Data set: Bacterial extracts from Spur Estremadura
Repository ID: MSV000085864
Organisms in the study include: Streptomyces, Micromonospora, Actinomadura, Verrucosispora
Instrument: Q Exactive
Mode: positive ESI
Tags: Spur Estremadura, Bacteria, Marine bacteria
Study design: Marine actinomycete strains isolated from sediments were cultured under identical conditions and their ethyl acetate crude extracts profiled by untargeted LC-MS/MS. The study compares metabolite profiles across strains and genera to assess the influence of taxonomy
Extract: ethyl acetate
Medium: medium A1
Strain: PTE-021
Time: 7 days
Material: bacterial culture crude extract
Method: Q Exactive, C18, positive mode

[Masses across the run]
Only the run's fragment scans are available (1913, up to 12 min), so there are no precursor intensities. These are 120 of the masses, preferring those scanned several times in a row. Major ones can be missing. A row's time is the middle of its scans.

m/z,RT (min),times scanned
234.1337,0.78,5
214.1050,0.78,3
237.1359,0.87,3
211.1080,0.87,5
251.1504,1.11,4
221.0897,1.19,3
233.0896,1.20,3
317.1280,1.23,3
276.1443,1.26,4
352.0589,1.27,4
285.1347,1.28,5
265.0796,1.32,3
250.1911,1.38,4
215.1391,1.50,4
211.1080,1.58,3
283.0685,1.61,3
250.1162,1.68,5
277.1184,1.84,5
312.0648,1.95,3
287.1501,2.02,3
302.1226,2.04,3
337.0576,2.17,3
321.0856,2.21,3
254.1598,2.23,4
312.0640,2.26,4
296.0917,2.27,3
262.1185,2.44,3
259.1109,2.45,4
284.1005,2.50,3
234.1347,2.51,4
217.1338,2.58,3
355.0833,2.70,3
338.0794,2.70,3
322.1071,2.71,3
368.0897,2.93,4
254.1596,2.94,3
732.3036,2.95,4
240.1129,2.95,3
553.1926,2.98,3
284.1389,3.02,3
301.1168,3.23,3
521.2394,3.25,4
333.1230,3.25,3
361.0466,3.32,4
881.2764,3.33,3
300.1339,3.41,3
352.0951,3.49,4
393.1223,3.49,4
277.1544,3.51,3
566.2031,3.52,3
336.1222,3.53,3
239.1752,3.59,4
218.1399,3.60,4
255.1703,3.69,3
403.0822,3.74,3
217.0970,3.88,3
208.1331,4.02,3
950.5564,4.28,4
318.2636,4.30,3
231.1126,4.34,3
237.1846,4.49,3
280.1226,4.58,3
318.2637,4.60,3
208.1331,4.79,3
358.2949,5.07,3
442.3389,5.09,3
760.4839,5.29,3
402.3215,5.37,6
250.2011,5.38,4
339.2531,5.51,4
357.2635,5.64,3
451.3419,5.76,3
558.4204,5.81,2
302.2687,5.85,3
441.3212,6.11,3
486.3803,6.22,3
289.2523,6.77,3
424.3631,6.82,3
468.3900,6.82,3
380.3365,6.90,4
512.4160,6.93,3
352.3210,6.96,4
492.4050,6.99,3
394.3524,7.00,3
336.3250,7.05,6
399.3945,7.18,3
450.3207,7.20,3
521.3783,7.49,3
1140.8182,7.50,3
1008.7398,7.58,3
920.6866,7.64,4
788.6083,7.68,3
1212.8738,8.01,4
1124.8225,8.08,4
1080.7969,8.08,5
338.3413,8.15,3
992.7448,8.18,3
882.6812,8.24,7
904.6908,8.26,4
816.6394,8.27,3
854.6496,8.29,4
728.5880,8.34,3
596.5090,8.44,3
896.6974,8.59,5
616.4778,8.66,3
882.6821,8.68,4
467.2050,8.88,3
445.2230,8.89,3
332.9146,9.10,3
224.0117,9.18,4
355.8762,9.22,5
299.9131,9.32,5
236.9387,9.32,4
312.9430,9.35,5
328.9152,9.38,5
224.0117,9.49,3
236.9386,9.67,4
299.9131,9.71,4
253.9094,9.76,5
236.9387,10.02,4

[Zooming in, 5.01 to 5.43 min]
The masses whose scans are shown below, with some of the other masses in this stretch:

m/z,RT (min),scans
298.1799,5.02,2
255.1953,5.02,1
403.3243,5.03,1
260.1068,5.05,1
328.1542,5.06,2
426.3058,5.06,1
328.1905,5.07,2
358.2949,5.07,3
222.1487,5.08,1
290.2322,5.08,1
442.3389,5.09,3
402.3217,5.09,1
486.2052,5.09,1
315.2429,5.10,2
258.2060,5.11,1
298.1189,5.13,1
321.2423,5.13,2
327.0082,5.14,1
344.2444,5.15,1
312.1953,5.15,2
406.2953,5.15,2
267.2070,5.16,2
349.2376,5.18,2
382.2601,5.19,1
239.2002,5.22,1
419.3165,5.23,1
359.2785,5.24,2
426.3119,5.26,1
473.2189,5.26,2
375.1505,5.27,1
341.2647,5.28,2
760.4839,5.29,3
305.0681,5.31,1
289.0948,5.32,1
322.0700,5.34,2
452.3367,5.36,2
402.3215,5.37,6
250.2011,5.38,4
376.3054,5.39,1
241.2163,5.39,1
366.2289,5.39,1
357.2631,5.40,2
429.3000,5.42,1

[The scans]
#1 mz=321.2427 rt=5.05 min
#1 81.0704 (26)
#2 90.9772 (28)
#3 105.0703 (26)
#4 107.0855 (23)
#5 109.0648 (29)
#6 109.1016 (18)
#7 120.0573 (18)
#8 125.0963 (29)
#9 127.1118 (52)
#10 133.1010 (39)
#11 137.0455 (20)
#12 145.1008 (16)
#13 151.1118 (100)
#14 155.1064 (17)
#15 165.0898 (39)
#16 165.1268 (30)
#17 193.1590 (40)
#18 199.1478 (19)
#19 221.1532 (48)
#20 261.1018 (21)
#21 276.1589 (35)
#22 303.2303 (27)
Ion formula C20H33O3+; adduct and structure open.
Fragment ions:
  81.0704 C6H9+
  105.0703 C8H9+
  107.0855 C8H11+
  109.0648 C7H9O+
  109.1016 C8H13+
  120.0573 C8H8O+•
  125.0963 C8H13O+
  127.1118 C8H15O+
  133.1010 C10H13+
  145.1008 C11H13+
  151.1118 C10H15O+
  155.1064 C9H15O2+
  165.1268 C11H17O+
  193.1590 C13H21O+
  221.1532 C14H21O2+

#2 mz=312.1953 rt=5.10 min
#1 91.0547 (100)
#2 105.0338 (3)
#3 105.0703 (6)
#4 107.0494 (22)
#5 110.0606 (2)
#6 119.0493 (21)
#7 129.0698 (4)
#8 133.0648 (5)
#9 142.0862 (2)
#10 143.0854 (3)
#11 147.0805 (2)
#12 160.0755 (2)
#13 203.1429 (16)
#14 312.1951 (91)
Best ion formula, uncertain: C20H26NO2+.
Fragment ions:
  91.0547 C7H7+
  105.0703 C8H9+
  107.0494 C7H7O+
  119.0493 C8H7O+
  133.0648 C9H9O+
  203.1429 C14H19O+
  312.1951 C20H26NO2+ precursor

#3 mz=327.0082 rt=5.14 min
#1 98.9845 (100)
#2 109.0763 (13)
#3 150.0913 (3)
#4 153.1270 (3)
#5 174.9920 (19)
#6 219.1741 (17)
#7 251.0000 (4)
Best ion formula, uncertain: C9H19Cl3O4P+.

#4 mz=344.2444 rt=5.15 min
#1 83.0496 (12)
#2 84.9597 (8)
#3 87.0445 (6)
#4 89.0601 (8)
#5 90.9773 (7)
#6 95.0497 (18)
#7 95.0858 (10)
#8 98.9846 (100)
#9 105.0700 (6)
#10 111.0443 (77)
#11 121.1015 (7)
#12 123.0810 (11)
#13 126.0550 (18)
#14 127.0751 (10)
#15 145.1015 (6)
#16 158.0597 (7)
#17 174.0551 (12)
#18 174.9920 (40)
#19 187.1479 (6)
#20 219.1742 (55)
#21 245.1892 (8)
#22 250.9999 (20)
Best ion formula, uncertain: C18H34NO5+. A better scan would help confirm this.
Fragment ions:
  83.0496 C5H7O+
  87.0445 C4H7O2+
  95.0497 C6H7O+
  95.0858 C7H11+
  105.0700 C8H9+
  111.0443 C6H7O2+
  121.1015 C9H13+
  123.0810 C8H11O+
  127.0751 C7H11O2+
  145.1015 C11H13+
  158.0597 C10H8NO+
  187.1479 C14H19+
  219.1742 C15H23O+
  245.1892 C17H25O+

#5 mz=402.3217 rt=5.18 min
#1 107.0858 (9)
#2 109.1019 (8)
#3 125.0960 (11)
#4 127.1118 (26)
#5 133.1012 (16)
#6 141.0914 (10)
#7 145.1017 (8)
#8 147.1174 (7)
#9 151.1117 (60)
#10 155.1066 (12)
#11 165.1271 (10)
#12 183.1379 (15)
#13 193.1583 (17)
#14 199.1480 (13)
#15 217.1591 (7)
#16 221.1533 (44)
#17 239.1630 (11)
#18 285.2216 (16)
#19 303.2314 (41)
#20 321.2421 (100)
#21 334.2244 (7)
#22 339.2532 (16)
Best ion formula, uncertain: C22H44NO5+. A better scan would help confirm this.
Fragment ions:
  107.0858 C8H11+
  109.1019 C8H13+
  125.0960 C8H13O+
  127.1118 C8H15O+
  133.1012 C10H13+
  141.0914 C8H13O2+
  145.1017 C11H13+
  147.1174 C11H15+
  151.1117 C10H15O+
  155.1066 C9H15O2+
  165.1271 C11H17O+
  183.1379 C11H19O2+
  193.1583 C13H21O+
  199.1480 C15H19+
  217.1591 C15H21O+
  221.1533 C14H21O2+
  285.2216 C20H29O+
  303.2314 C20H31O2+
  321.2421 C20H33O3+
  339.2532 C20H35O4+

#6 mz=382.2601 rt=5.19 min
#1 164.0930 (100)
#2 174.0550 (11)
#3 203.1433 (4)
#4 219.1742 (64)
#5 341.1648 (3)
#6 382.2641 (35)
Low-mass fragments fit 164.0930 C7H10N5+. Candidate ion formulas, none certain: C22H32N5O+, score 0.43.

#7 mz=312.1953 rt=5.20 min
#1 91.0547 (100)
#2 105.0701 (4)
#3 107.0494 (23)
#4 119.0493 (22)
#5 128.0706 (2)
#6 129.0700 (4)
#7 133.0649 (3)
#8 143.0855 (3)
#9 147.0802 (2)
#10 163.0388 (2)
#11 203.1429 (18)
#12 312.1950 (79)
Best ion formula, uncertain: C20H26NO2+.
Fragment ions:
  91.0547 C7H7+
  105.0701 C8H9+
  107.0494 C7H7O+
  119.0493 C8H7O+
  129.0700 C10H9+
  203.1429 C14H19O+
  312.1950 C20H26NO2+ precursor

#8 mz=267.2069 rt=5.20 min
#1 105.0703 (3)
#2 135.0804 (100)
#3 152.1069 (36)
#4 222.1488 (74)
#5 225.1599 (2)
Losses from the precursor: C2H7N to 222.1488. Candidate ion formulas, none certain: C15H27N2O2+, score 0.86. The first would be C15H26N2O2 as [M+H]+. If C15H27N2O2+: peaks explained: 222.1488 C13H20NO2+, 152.1069 C9H14NO+, 135.0804 C9H11O+.

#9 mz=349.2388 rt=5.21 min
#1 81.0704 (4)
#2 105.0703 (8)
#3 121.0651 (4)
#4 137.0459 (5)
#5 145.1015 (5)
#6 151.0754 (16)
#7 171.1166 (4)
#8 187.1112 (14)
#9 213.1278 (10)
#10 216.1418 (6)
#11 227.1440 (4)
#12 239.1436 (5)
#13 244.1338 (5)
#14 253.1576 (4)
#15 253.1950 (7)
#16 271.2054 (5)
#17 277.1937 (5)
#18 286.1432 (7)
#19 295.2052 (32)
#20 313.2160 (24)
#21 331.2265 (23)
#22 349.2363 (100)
Ion C21H33O4+, likely [M+H]+ of C21H32O4; structure open.
Possible structures for C21H32O4 [M+H]+ (probability):
  17% CC(=O)C1(O)CCC2C3CCC4CC(O)CCC4(C)C3C(=O)CC21C
  8% 3b,15b,17a-Trihydroxy-pregnenone, CC(=O)C1(O)CC(O)C2C3CC=C4CC(O)CCC4(C)C3CCC21C
  7% CC(=O)C1CCC2C3C(=O)CC4CC(O)CCC4(C)C3C(O)CC12C
  6% CC(=O)C1C(O)CC2C3CCC4CC(O)CCC4(C)C3CC(=O)C21C
  62% something else
Fragment ions:
  81.0704 C6H9+
  105.0703 C8H9+
  121.0651 C8H9O+
  145.1015 C11H13+
  151.0754 C9H11O2+
  171.1166 C13H15+
  187.1112 C13H15O+
  253.1950 C19H25+
  271.2054 C19H27O+
  295.2052 C21H27O+
  313.2160 C21H29O2+
  331.2265 C21H31O3+
  349.2363 C21H33O4+ precursor

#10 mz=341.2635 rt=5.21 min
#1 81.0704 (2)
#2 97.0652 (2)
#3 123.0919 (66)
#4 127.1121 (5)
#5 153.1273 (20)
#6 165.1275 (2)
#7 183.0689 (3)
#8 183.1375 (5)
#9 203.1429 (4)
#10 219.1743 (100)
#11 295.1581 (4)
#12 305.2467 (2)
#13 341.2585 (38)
Low-mass fragments fit 153.1273 C10H17O+, 123.0919 C7H11N2+. Candidate ion formulas, none certain: C19H37N2OS+, score 0.09.

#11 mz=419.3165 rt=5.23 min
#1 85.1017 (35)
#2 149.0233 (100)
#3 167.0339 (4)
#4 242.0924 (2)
[M+H]+ of C26H42O4; probably Diisononyl phthalate, CC(C)CCCCCCOC(=O)c1ccccc1C(=O)OCCCCCCC(C)C or a near isomer. Likely class: Benzene and substituted derivatives.
Possible structures for C26H42O4 [M+H]+ (probability):
  31% Diisononyl phthalate, CC(C)CCCCCCOC(=O)c1ccccc1C(=O)OCCCCCCC(C)C
  4% Bis(3,5,5-trimethylhexyl) phthalate, CC(CCOC(=O)c1ccccc1C(=O)OCCC(C)CC(C)(C)C)CC(C)(C)C
  65% something else
Fragment ions:
  85.1017 C6H13+
  149.0233 C8H5O3+

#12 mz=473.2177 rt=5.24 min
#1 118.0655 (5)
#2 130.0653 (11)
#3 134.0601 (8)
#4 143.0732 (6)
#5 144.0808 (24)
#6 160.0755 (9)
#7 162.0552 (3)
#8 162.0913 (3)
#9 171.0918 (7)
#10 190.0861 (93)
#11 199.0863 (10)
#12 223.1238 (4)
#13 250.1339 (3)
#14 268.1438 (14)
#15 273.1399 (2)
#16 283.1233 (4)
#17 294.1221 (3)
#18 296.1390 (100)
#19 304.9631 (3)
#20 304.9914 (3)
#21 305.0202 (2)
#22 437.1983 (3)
Ion C27H29N4O4+, likely [M+H]+ of C27H28N4O4; structure open.
Fragment ions:
  118.0655 C8H8N+
  130.0653 C9H8N+
  134.0601 C8H8NO+
  144.0808 C10H10N+
  160.0755 C10H10NO+
  171.0918 C11H11N2+
  190.0861 C11H12NO2+
  199.0863 C12H11N2O+
  268.1438 C16H18N3O+
  283.1233 C20H15N2+
  296.1390 C17H18N3O2+

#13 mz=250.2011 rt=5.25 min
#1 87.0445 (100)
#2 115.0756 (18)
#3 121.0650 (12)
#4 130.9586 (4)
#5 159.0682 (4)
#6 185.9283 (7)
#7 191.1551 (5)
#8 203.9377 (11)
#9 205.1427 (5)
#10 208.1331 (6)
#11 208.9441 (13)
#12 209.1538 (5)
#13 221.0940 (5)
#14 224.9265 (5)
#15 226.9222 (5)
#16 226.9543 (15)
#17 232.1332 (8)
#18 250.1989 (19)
Ion C12H28NO4+, likely [M+NH4]+ of C12H24O4; structure open.
Possible structures for C12H24O4 [M+NH4]+ (probability):
  15% 2-(2-hexoxyethoxy)ethyl acetate, CCCCCCOCCOCCOC(C)=O (in silico)
  85% something else
Fragment ions:
  87.0445 C4H7O2+
  115.0756 C6H11O2+
  121.0650 C8H9O+
  205.1427 C10H21O4+
  250.1989 C12H28NO4+ precursor

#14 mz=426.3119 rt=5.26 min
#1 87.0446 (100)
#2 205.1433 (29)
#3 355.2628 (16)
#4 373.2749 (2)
Low-mass fragments fit 87.0446 C4H7O2+. Candidate ion formulas, none certain: C26H40N3O2+, score 0.31.

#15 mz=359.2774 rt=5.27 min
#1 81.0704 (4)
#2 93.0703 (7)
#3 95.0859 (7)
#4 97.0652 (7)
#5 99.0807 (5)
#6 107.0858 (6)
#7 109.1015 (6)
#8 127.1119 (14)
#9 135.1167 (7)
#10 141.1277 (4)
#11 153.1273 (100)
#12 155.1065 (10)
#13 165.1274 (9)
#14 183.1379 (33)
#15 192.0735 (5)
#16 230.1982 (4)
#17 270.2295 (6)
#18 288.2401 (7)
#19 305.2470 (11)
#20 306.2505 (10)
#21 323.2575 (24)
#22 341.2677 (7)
Ion C20H39O5+, likely [M+H]+ of C20H38O5; structure open.
Fragment ions:
  93.0703 C7H9+
  95.0859 C7H11+
  97.0652 C6H9O+
  99.0807 C6H11O+
  107.0858 C8H11+
  109.1015 C8H13+
  127.1119 C8H15O+
  135.1167 C10H15+
  141.1277 C9H17O+
  153.1273 C10H17O+
  155.1065 C9H15O2+
  165.1274 C11H17O+
  183.1379 C11H19O2+
  305.2470 C20H33O2+
  323.2575 C20H35O3+
  341.2677 C20H37O4+

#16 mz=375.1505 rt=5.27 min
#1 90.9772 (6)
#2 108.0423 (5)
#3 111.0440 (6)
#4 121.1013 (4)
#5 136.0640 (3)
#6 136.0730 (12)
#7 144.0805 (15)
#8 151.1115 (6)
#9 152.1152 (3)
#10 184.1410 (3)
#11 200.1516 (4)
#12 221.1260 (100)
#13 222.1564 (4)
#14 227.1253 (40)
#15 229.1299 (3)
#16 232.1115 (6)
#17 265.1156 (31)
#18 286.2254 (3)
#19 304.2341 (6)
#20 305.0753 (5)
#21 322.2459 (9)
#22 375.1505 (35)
Low-mass fragments fit 144.0805 C10H10N+, 111.0440 C6H7O2+.

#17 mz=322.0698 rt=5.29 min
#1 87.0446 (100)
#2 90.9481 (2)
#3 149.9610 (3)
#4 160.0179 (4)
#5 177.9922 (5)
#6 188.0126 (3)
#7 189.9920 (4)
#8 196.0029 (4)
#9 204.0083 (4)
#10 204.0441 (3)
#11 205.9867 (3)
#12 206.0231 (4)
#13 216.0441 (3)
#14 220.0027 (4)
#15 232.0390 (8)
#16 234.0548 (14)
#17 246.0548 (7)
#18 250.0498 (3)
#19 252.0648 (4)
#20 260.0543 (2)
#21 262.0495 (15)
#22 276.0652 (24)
Losses from the precursor: CH2O2 to 276.0652, C2H4O2 to 262.0495. Candidate ion formulas, none certain: C10H16N3O7S+, score 0.68; C18H12NO5+, score 0.22. The first would be C10H15N3O7S as [M+H]+. If C10H16N3O7S+: assigned ions: 276.0652 C9H14N3O5S+, 262.0495 C8H12N3O5S+, 252.0648 C7H14N3O5S+, 246.0548 C8H12N3O4S+, 234.0548 C7H12N3O4S+, 232.0390 C7H10N3O4S+, 196.0029 C3H6N3O5S+, 189.9920 C4H4N3O4S+, 177.9922 C3H4N3O4S+, 87.0446 C4H7O2+.

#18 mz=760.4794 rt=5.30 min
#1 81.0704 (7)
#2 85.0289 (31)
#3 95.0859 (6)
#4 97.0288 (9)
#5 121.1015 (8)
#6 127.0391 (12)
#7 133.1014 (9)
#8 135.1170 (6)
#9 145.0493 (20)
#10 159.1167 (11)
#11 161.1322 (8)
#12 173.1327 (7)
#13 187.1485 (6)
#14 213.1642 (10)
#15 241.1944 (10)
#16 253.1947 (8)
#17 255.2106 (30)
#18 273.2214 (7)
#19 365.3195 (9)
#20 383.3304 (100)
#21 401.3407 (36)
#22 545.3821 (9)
Low-mass fragments fit 173.1327 C13H17+, 161.1322 C12H17+, 159.1167 C12H15+, 135.1170 C10H15+, 133.1014 C10H13+, 127.0391 C6H7O3+, 121.1015 C9H13+, 97.0288 C5H5O2+, 95.0859 C7H11+, 85.0289 C4H5O2+, 81.0704 C6H9+.

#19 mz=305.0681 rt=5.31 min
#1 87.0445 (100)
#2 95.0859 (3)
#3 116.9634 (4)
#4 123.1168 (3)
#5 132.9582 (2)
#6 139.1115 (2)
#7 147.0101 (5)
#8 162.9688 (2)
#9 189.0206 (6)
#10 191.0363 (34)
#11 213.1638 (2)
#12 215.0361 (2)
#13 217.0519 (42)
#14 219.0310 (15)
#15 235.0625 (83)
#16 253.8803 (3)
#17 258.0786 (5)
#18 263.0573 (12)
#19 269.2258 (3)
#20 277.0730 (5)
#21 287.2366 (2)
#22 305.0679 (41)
Reads as iron adduct ion (FeC11H21O6+).

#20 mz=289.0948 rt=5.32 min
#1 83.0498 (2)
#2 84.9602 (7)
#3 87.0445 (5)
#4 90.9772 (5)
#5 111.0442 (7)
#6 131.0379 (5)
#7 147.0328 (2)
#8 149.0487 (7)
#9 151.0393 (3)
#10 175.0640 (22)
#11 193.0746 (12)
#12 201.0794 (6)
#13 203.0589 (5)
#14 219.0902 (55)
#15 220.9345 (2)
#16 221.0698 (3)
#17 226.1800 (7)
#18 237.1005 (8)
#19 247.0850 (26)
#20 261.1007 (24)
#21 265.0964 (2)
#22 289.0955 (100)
Reads as calcium adduct ion (CaC11H21O6+).

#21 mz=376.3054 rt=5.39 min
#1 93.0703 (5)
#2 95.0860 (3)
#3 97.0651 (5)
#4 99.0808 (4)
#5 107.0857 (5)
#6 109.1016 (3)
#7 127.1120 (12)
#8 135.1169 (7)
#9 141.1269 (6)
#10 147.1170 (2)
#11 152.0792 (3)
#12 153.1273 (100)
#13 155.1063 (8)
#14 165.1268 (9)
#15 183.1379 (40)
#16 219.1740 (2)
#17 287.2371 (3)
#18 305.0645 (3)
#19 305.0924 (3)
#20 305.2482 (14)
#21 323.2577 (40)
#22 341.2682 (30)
Ion C20H42NO5+, likely [M+NH4]+ of C20H38O5; structure open.
Fragment ions:
  93.0703 C7H9+
  97.0651 C6H9O+
  99.0808 C6H11O+
  107.0857 C8H11+
  127.1120 C8H15O+
  135.1169 C10H15+
  141.1269 C9H17O+
  153.1273 C10H17O+
  155.1063 C9H15O2+
  165.1268 C11H17O+
  183.1379 C11H19O2+
  305.2482 C20H33O2+
  323.2577 C20H35O3+
  341.2682 C20H37O4+

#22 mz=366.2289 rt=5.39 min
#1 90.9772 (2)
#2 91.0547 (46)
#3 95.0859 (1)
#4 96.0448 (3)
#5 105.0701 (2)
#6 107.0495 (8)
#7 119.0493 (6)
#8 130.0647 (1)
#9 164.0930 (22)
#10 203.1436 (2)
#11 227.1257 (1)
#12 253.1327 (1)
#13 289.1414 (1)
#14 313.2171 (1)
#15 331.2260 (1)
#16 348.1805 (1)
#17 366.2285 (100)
Candidate ion formulas, none certain: C21H28N5O+, score 0.52. The first would be C21H27N5O as [M+H]+. If C21H28N5O+: fragment formulas: 203.1436 C14H19O+, 164.0930 C7H10N5+, 119.0493 C8H7O+, 107.0495 C7H7O+, 105.0701 C8H9+, 96.0448 C5H6NO+, 91.0547 C7H7+.

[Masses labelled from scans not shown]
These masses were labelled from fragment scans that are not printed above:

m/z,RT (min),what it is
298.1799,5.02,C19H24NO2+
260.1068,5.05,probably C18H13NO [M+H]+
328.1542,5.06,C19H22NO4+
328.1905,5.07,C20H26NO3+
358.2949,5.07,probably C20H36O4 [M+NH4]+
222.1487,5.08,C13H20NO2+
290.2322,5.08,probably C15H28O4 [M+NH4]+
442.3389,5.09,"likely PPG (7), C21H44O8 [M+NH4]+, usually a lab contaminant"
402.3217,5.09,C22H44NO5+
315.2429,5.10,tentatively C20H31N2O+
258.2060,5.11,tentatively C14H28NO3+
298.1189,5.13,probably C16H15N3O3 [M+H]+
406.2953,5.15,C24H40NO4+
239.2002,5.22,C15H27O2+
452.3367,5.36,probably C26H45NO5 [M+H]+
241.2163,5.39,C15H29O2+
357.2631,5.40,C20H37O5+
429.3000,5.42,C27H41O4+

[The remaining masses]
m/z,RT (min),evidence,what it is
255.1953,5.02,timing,probably [M+H-H2O]+ of the molecule that gives 290.2322 (C15H28O4)
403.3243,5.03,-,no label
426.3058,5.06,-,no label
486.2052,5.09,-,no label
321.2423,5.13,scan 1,C20H33O3+
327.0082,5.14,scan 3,tentatively C9H19Cl3O4P+
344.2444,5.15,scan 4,tentatively C18H34NO5+
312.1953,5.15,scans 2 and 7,tentatively C20H26NO2+
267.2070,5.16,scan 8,no label
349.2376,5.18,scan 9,probably C21H32O4 [M+H]+
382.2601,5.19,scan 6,no label
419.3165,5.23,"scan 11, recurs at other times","likely Diisononyl phthalate or an isomer, C26H42O4 [M+H]+, usually a lab contaminant (perhaps background, or a peak's tail)"
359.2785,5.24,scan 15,probably C20H38O5 [M+H]+
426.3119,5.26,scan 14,no label
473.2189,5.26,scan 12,probably C27H28N4O4 [M+H]+
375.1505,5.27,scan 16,no label
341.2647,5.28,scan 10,no label
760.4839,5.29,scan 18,no label
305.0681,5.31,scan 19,probably an iron adduct ion
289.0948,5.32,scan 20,probably a calcium adduct ion
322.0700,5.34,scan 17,no label
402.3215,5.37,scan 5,tentatively C22H44NO5+
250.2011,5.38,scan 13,probably C12H24O4 [M+NH4]+
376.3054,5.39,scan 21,probably C20H38O5 [M+NH4]+
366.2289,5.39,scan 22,no label

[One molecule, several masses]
- At 5.08 min, 2 masses probably come from one molecule, C15H28O4: 290.2322 [M+NH4]+ and 255.1953 [M+H-H2O]+.